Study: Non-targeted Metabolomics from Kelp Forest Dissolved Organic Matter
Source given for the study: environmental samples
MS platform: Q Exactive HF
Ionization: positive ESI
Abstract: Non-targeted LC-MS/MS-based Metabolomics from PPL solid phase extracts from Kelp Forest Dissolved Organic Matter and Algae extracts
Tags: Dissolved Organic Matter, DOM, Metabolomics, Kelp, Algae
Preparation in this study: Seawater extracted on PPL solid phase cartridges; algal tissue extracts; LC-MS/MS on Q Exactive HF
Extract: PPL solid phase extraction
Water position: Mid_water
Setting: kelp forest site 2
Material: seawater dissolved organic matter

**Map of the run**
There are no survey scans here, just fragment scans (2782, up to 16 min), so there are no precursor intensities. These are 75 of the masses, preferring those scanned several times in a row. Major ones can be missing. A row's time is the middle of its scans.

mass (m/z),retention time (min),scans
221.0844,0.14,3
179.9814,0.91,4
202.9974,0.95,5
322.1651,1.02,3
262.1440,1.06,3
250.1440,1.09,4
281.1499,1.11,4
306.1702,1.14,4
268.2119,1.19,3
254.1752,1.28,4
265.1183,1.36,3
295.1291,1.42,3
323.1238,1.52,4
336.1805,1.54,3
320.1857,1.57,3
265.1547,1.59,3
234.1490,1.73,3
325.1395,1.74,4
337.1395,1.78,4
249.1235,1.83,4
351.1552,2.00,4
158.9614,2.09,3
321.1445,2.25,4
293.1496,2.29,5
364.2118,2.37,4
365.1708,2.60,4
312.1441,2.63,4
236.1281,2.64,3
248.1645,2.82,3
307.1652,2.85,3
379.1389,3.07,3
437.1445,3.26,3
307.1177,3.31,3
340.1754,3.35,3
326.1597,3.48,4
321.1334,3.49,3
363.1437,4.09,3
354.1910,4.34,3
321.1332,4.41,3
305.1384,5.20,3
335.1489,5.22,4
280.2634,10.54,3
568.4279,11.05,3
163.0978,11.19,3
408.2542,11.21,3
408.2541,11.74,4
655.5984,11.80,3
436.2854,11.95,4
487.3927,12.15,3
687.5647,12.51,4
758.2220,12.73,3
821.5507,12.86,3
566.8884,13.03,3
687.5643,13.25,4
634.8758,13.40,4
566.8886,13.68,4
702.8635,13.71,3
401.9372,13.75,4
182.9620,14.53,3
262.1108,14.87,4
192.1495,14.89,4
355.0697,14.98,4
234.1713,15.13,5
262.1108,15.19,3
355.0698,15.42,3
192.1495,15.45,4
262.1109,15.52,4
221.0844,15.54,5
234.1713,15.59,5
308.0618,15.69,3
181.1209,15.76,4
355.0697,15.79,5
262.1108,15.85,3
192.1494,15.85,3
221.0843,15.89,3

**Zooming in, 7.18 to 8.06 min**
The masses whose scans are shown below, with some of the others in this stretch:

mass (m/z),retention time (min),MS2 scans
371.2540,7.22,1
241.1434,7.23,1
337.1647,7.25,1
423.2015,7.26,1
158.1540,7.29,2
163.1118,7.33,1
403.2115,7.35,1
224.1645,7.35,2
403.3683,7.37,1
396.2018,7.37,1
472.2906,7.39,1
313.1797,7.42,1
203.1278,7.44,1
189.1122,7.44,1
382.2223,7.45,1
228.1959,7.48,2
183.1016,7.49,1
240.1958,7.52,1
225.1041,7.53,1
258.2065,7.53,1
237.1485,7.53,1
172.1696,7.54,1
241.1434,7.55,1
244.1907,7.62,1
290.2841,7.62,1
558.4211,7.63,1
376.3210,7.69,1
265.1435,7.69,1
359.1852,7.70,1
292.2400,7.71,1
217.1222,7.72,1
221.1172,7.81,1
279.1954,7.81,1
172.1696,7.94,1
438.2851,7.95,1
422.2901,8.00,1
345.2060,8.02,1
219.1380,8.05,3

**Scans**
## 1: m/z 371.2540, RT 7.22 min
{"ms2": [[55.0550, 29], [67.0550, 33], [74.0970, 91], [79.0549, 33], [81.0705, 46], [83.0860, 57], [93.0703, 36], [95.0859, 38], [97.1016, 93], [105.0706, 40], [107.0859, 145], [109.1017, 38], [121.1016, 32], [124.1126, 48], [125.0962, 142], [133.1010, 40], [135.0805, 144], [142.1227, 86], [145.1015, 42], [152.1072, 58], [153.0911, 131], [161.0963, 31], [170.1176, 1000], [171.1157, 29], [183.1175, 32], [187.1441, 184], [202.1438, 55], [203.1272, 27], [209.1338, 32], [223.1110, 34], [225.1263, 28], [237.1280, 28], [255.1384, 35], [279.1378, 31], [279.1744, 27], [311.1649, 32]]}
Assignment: Best ion formula, uncertain: C19H35N2O5+.
Peak assignments: m/z 74.0970 C4H12N+; m/z 81.0705 C6H9+; m/z 83.0860 C6H11+; m/z 97.1016 C7H13+; m/z 105.0706 C8H9+; m/z 107.0859 C8H11+; m/z 124.1126 C8H14N+; m/z 125.0962 C8H13O+; m/z 133.1010 C10H13+; m/z 135.0805 C9H11O+; m/z 142.1227 C8H16NO+; m/z 145.1015 C11H13+; m/z 152.1072 C9H14NO+; m/z 153.0911 C9H13O2+; m/z 170.1176 C9H16NO2+; m/z 187.1441 C9H19N2O2+ (loss of C10H16O3); m/z 202.1438 C10H20NO3+ (loss of C9H15NO2)

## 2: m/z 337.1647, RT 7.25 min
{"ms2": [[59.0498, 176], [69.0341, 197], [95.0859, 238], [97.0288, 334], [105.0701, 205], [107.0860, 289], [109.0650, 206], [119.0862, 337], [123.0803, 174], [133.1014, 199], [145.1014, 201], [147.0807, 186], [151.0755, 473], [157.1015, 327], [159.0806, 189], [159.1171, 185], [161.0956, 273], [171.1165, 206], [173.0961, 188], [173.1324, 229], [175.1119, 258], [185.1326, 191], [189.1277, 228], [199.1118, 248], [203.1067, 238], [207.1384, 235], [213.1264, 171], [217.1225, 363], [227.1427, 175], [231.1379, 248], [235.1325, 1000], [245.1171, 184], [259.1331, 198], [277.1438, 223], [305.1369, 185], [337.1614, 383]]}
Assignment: Ion formula C18H25O6+; adduct and structure open.
Peak assignments: m/z 59.0498 C3H7O+; m/z 69.0341 C4H5O+; m/z 95.0859 C7H11+; m/z 97.0288 C5H5O2+; m/z 105.0701 C8H9+; m/z 107.0860 C8H11+; m/z 109.0650 C7H9O+; m/z 119.0862 C9H11+; m/z 123.0803 C8H11O+; m/z 133.1014 C10H13+; m/z 145.1014 C11H13+ (loss of C7H12O6); m/z 147.0807 C10H11O+ (loss of C8H14O5); m/z 151.0755 C9H11O2+ (loss of C9H14O4); m/z 157.1015 C12H13+ (loss of C6H12O6); m/z 159.0806 C11H11O+ (loss of C7H14O5); m/z 159.1171 C12H15+ (loss of C6H10O6); m/z 161.0956 C11H13O+ (loss of C7H12O5); m/z 171.1165 C13H15+ (loss of C5H10O6); m/z 173.0961 C12H13O+ (loss of C6H12O5); m/z 173.1324 C13H17+ (loss of C5H8O6); m/z 175.1119 C12H15O+ (loss of C6H10O5); m/z 185.1326 C14H17+ (loss of C4H8O6); m/z 189.1277 C13H17O+ (loss of C5H8O5); m/z 199.1118 C14H15O+ (loss of C4H10O5); m/z 203.1067 C13H15O2+ (loss of C5H10O4); m/z 207.1384 C13H19O2+ (loss of C5H6O4); m/z 217.1225 C14H17O2+ (loss of C4H8O4); m/z 231.1379 C15H19O2+ (loss of C3H6O4); m/z 245.1171 C15H17O3+ (loss of C3H8O3); m/z 259.1331 C16H19O3+ (loss of C2H6O3); m/z 277.1438 C16H21O4+ (loss of C2H4O2)

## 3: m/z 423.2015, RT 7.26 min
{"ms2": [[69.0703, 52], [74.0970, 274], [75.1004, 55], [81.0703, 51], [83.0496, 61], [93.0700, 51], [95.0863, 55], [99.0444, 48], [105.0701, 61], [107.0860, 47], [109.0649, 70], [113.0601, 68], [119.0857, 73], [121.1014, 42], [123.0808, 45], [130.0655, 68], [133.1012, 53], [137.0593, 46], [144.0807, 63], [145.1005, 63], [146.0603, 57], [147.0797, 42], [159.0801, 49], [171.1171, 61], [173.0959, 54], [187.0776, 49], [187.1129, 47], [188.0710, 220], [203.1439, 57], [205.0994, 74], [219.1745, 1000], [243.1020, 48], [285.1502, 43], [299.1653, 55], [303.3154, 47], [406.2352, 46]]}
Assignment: Best ion formula, uncertain: C22H31O8+.
Peak assignments: m/z 69.0703 C5H9+; m/z 81.0703 C6H9+; m/z 83.0496 C5H7O+; m/z 93.0700 C7H9+; m/z 95.0863 C7H11+; m/z 99.0444 C5H7O2+; m/z 105.0701 C8H9+; m/z 107.0860 C8H11+; m/z 109.0649 C7H9O+; m/z 113.0601 C6H9O2+; m/z 119.0857 C9H11+; m/z 121.1014 C9H13+; m/z 123.0808 C8H11O+; m/z 133.1012 C10H13+; m/z 137.0593 C8H9O2+; m/z 159.0801 C11H11O+; m/z 171.1171 C13H15+; m/z 173.0959 C12H13O+; m/z 187.1129 C13H15O+; m/z 203.1439 C14H19O+; m/z 219.1745 C15H23O+; m/z 243.1020 C15H15O3+ (loss of C7H16O5); m/z 285.1502 C18H21O3+ (loss of C4H10O5); m/z 299.1653 C19H23O3+ (loss of C3H8O5)

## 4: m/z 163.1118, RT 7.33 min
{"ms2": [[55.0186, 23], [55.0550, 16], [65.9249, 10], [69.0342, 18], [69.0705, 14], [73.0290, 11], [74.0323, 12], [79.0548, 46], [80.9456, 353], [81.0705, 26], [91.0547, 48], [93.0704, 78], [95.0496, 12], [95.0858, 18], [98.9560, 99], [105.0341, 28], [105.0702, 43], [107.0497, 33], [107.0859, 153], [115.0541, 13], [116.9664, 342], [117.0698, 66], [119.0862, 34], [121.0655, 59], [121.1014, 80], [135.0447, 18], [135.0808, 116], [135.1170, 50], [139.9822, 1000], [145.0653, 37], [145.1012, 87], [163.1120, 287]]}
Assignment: Best ion formula, uncertain: C11H15O+. Some main peaks are unassigned, so the spectrum may be mixed.

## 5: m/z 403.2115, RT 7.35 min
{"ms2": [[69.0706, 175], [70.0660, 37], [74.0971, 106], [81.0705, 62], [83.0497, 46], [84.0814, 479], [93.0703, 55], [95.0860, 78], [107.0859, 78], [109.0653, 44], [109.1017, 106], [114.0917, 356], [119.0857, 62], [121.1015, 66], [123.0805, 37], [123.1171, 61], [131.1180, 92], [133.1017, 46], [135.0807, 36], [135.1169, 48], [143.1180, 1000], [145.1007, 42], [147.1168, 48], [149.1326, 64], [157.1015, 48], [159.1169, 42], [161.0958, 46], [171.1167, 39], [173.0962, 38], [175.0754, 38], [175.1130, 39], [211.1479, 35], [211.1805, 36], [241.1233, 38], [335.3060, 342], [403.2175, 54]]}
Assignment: Fragments with one fitting formula: 149.1326 C11H17+, 143.1180 C7H15N2O+, 131.1180 C6H15N2O+, 123.1171 C9H15+, 121.1015 C9H13+, 119.0857 C9H11+, 114.0917 C6H12NO+, 109.1017 C8H13+, 107.0859 C8H11+, 95.0860 C7H11+, 93.0703 C7H9+, 84.0814 C5H10N+, 81.0705 C6H9+. Commonly read as 84.0814 (lysine or pipecolate immonium), though other structures fit.

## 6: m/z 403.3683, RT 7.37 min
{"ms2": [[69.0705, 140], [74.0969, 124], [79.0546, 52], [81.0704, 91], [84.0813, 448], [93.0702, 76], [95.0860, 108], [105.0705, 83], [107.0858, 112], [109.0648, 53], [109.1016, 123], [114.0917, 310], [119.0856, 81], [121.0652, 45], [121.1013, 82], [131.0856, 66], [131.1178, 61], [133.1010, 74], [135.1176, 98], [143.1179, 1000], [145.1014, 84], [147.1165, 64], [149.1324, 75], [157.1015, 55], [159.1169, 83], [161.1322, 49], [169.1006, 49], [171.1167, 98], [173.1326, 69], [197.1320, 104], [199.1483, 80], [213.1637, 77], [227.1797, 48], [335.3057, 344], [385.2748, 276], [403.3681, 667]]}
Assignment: Ion C26H47N2O+, likely [M+H]+ of C26H46N2O; structure open.
Peak assignments: m/z 69.0705 C5H9+; m/z 74.0969 C4H12N+; m/z 79.0546 C6H7+; m/z 81.0704 C6H9+; m/z 84.0813 C5H10N+; m/z 93.0702 C7H9+; m/z 95.0860 C7H11+; m/z 105.0705 C8H9+; m/z 107.0858 C8H11+; m/z 109.0648 C7H9O+; m/z 109.1016 C8H13+; m/z 114.0917 C6H12NO+; m/z 119.0856 C9H11+; m/z 121.0652 C8H9O+; m/z 121.1013 C9H13+; m/z 131.0856 C10H11+; m/z 131.1178 C6H15N2O+; m/z 133.1010 C10H13+; m/z 135.1176 C10H15+; m/z 143.1179 C7H15N2O+; m/z 145.1014 C11H13+; m/z 147.1165 C11H15+; m/z 149.1324 C11H17+; m/z 157.1015 C12H13+; m/z 159.1169 C12H15+; m/z 161.1322 C12H17+; m/z 171.1167 C13H15+; m/z 173.1326 C13H17+; m/z 199.1483 C15H19+; m/z 213.1637 C16H21+; m/z 335.3057 C21H39N2O+ (loss of C5H8); m/z 403.3681 C26H47N2O+ (precursor)

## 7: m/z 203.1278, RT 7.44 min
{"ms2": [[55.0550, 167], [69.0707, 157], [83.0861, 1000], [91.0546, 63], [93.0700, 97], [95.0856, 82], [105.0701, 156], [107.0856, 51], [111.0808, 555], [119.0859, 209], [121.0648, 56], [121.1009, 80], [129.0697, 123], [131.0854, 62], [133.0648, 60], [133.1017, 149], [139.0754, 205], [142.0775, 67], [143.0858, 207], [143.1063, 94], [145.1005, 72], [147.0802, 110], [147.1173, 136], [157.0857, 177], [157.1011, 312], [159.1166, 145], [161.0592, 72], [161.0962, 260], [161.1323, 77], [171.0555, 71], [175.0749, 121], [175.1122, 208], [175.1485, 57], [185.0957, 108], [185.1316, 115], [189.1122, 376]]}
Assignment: Ion C10H19O4+, likely [M+H]+ of C10H18O4; structure open. A better scan would help confirm this.
Peak assignments: m/z 55.0550 C4H7+ (loss of C6H12O4); m/z 69.0707 C5H9+ (loss of C5H10O4); m/z 83.0861 C6H11+ (loss of C4H8O4); m/z 91.0546 C7H7+; m/z 93.0700 C7H9+; m/z 95.0856 C7H11+ (loss of C3H8O4); m/z 105.0701 C8H9+; m/z 107.0856 C8H11+; m/z 111.0808 C7H11O+ (loss of C3H8O3); m/z 119.0859 C9H11+; m/z 121.0648 C8H9O+; m/z 121.1009 C9H13+; m/z 131.0854 C10H11+; m/z 133.0648 C9H9O+; m/z 139.0754 C8H11O2+; m/z 143.1063 C8H15O2+ (loss of C2H4O2); m/z 157.0857 C8H13O3+ (loss of C2H6O); m/z 189.1122 C9H17O4+ (loss of CH2)

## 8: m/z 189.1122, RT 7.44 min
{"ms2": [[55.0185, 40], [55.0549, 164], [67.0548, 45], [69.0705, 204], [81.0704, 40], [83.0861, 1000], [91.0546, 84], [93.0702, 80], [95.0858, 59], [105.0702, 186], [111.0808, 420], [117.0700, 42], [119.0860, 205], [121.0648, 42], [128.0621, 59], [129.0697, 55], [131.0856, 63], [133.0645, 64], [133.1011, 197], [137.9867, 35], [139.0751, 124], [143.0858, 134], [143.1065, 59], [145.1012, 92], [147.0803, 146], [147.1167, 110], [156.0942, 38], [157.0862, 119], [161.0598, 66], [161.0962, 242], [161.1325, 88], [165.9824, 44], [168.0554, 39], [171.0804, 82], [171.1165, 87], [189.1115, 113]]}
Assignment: Ion C9H17O4+, likely [M+H]+ of C9H16O4; structure open.
Peak assignments: m/z 55.0185 C3H3O+ (loss of C6H14O3); m/z 55.0549 C4H7+ (loss of C5H10O4); m/z 67.0548 C5H7+ (loss of C4H10O4); m/z 69.0705 C5H9+ (loss of C4H8O4); m/z 81.0704 C6H9+ (loss of C3H8O4); m/z 83.0861 C6H11+ (loss of C3H6O4); m/z 91.0546 C7H7+; m/z 93.0702 C7H9+; m/z 95.0858 C7H11+ (loss of C2H6O4); m/z 105.0702 C8H9+; m/z 111.0808 C7H11O+ (loss of C2H6O3); m/z 117.0700 C9H9+; m/z 121.0648 C8H9O+; m/z 139.0751 C8H11O2+; m/z 143.1065 C8H15O2+ (loss of CH2O2); m/z 157.0862 C8H13O3+ (loss of CH4O); m/z 189.1115 C9H17O4+ (precursor)
Possible structures for C9H16O4 [M+H]+ (probability): 0.08 Suberic acid monomethyl ester, COC(=O)CCCCCCC(=O)O; 0.04 Azelaic acid, O=C(O)CCCCCCCC(=O)O; 0.88 none of these

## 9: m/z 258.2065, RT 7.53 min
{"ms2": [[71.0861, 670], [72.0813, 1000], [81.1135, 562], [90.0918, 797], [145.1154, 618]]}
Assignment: Ion C14H28NO3+, likely [M+H]+ of C14H27NO3; structure open.
Peak assignments: m/z 71.0861 C5H11+ (loss of C9H17NO3); m/z 72.0813 C4H10N+ (loss of C10H18O3); m/z 90.0918 C4H12NO+ (loss of C10H16O2)

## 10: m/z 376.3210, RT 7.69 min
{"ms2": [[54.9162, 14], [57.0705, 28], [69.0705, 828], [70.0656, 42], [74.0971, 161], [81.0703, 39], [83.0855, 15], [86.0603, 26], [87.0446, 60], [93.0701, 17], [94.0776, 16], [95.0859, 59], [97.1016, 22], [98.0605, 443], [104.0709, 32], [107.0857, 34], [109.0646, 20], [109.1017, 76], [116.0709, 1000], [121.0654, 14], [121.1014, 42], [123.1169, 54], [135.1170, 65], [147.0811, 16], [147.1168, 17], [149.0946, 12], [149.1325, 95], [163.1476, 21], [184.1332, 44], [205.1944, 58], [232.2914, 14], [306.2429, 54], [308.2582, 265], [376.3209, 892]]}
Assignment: Ion C24H42NO2+, likely [M+H]+ of C24H41NO2; structure open.
Peak assignments: m/z 69.0705 C5H9+; m/z 70.0656 C4H8N+; m/z 74.0971 C4H12N+; m/z 87.0446 C4H7O2+; m/z 95.0859 C7H11+; m/z 98.0605 C5H8NO+; m/z 109.1017 C8H13+; m/z 116.0709 C5H10NO2+; m/z 121.1014 C9H13+; m/z 123.1169 C9H15+; m/z 135.1170 C10H15+; m/z 149.1325 C11H17+; m/z 184.1332 C10H18NO2+ (loss of C14H24); m/z 306.2429 C19H32NO2+ (loss of C5H10); m/z 376.3209 C24H42NO2+ (precursor)

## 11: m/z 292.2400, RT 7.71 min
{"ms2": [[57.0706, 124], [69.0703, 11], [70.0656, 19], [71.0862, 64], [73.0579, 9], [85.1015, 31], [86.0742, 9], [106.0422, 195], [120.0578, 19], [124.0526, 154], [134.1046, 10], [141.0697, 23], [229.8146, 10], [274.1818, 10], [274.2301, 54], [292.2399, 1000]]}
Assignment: Losses from the precursor: H2O to 274.2301. Fragments with one fitting formula: 85.1015 C6H13+, 71.0862 C5H11+, 70.0656 C4H8N+, 69.0703 C5H9+.

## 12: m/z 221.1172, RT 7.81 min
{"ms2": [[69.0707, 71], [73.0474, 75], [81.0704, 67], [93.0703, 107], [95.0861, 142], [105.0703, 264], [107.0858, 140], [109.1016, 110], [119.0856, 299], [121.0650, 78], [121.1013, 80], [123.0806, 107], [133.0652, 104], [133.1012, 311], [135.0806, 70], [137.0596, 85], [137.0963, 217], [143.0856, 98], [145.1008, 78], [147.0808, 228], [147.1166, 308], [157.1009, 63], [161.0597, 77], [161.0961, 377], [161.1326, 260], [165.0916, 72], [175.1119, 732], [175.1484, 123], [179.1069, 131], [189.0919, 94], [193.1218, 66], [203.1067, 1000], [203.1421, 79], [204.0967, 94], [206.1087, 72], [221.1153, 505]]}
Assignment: Losses from the precursor: H2O to 203.1067, CH2O2 to 175.1119, C2H4O2 to 161.0961, C2H2O3 to 147.1166. Fragments with one fitting formula: 165.0916 C10H13O2+, 161.1326 C12H17+, 143.0856 C11H11+, 137.0963 C9H13O+, 135.0806 C9H11O+, 133.1012 C10H13+, 123.0806 C8H11O+, 121.1013 C9H13+, 121.0650 C8H9O+, 119.0856 C9H11+, 109.1016 C8H13+, 107.0858 C8H11+, 105.0703 C8H9+, 95.0861 C7H11+, 93.0703 C7H9+, 81.0704 C6H9+.

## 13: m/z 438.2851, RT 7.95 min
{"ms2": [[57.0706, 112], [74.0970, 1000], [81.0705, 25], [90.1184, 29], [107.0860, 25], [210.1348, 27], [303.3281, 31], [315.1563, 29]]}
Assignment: Fragments with one fitting formula: 74.0970 C4H12N+. Formula candidates: C24H40NO6+, score 0.70.

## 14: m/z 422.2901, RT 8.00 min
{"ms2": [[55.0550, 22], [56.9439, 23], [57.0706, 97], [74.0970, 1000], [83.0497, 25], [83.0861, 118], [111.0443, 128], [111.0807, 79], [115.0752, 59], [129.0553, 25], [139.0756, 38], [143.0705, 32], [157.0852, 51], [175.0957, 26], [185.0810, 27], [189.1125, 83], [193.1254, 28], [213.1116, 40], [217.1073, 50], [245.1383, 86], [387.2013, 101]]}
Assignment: Best ion formula, uncertain: C24H40NO5+.
Peak assignments: m/z 57.0706 C4H9+; m/z 74.0970 C4H12N+; m/z 83.0861 C6H11+; m/z 111.0443 C6H7O2+; m/z 111.0807 C7H11O+; m/z 115.0752 C6H11O2+; m/z 189.1125 C9H17O4+; m/z 217.1073 C10H17O5+; m/z 245.1383 C12H21O5+ (loss of C12H19N)

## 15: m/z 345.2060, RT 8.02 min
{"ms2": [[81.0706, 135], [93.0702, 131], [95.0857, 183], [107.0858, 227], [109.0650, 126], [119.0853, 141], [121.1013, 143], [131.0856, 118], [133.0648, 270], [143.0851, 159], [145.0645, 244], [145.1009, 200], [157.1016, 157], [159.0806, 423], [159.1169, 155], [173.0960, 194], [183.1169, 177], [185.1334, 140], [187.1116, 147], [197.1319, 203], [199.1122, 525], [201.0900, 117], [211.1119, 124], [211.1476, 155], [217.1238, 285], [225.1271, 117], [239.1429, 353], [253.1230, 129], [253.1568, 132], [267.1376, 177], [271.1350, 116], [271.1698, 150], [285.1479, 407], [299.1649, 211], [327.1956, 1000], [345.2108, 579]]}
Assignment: Losses from the precursor: H2O to 327.1956, C2H6O to 299.1649. Formula candidates: C21H29O4+, score 0.94. Under C21H29O4+: fragments: 327.1956 C21H27O3+, 299.1649 C19H23O3+, 271.1698 C18H23O2+, 239.1429 C17H19O+, 225.1271 C16H17O+, 217.1238 C14H17O2+, 211.1119 C15H15O+, 199.1122 C14H15O+, 187.1116 C13H15O+, 185.1334 C14H17+, 183.1169 C14H15+, 173.0960 C12H13O+, 159.1169 C12H15+, 159.0806 C11H11O+, 157.1016 C12H13+, 145.1009 C11H13+, 145.0645 C10H9O+, 143.0851 C11H11+, 133.0648 C9H9O+, 131.0856 C10H11+, 121.1013 C9H13+, 119.0853 C9H11+, 109.0650 C7H9O+, 107.0858 C8H11+, 95.0857 C7H11+, 93.0702 C7H9+, 81.0706 C6H9+.

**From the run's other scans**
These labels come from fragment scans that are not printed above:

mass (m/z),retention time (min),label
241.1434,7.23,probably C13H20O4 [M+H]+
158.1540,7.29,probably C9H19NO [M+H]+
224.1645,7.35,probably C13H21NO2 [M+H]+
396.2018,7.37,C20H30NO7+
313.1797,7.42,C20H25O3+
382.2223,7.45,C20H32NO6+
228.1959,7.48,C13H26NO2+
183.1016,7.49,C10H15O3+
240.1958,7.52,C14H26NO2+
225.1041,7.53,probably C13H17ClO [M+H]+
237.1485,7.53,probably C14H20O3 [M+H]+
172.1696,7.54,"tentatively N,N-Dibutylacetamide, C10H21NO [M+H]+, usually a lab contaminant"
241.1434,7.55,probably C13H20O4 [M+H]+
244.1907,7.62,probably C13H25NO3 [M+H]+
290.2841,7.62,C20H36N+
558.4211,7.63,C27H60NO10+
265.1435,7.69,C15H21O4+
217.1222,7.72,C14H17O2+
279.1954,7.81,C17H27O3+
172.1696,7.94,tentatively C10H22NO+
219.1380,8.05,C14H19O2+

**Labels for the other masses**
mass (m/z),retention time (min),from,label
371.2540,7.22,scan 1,tentatively C19H35N2O5+
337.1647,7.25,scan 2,C18H25O6+
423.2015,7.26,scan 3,tentatively C22H31O8+
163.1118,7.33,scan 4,tentatively C11H15O+ (the spectrum may be mixed)
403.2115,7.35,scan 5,unknown
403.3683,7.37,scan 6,probably C26H46N2O [M+H]+
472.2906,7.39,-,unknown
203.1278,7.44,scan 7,probably C10H18O4 [M+H]+
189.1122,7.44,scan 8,probably C9H16O4 [M+H]+
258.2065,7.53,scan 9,probably C14H27NO3 [M+H]+
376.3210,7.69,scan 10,probably C24H41NO2 [M+H]+
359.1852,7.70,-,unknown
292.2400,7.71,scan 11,unknown
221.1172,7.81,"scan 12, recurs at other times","unknown (perhaps background, or a peak's tail)"
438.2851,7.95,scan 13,unknown
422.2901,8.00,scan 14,tentatively C24H40NO5+
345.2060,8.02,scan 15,unknown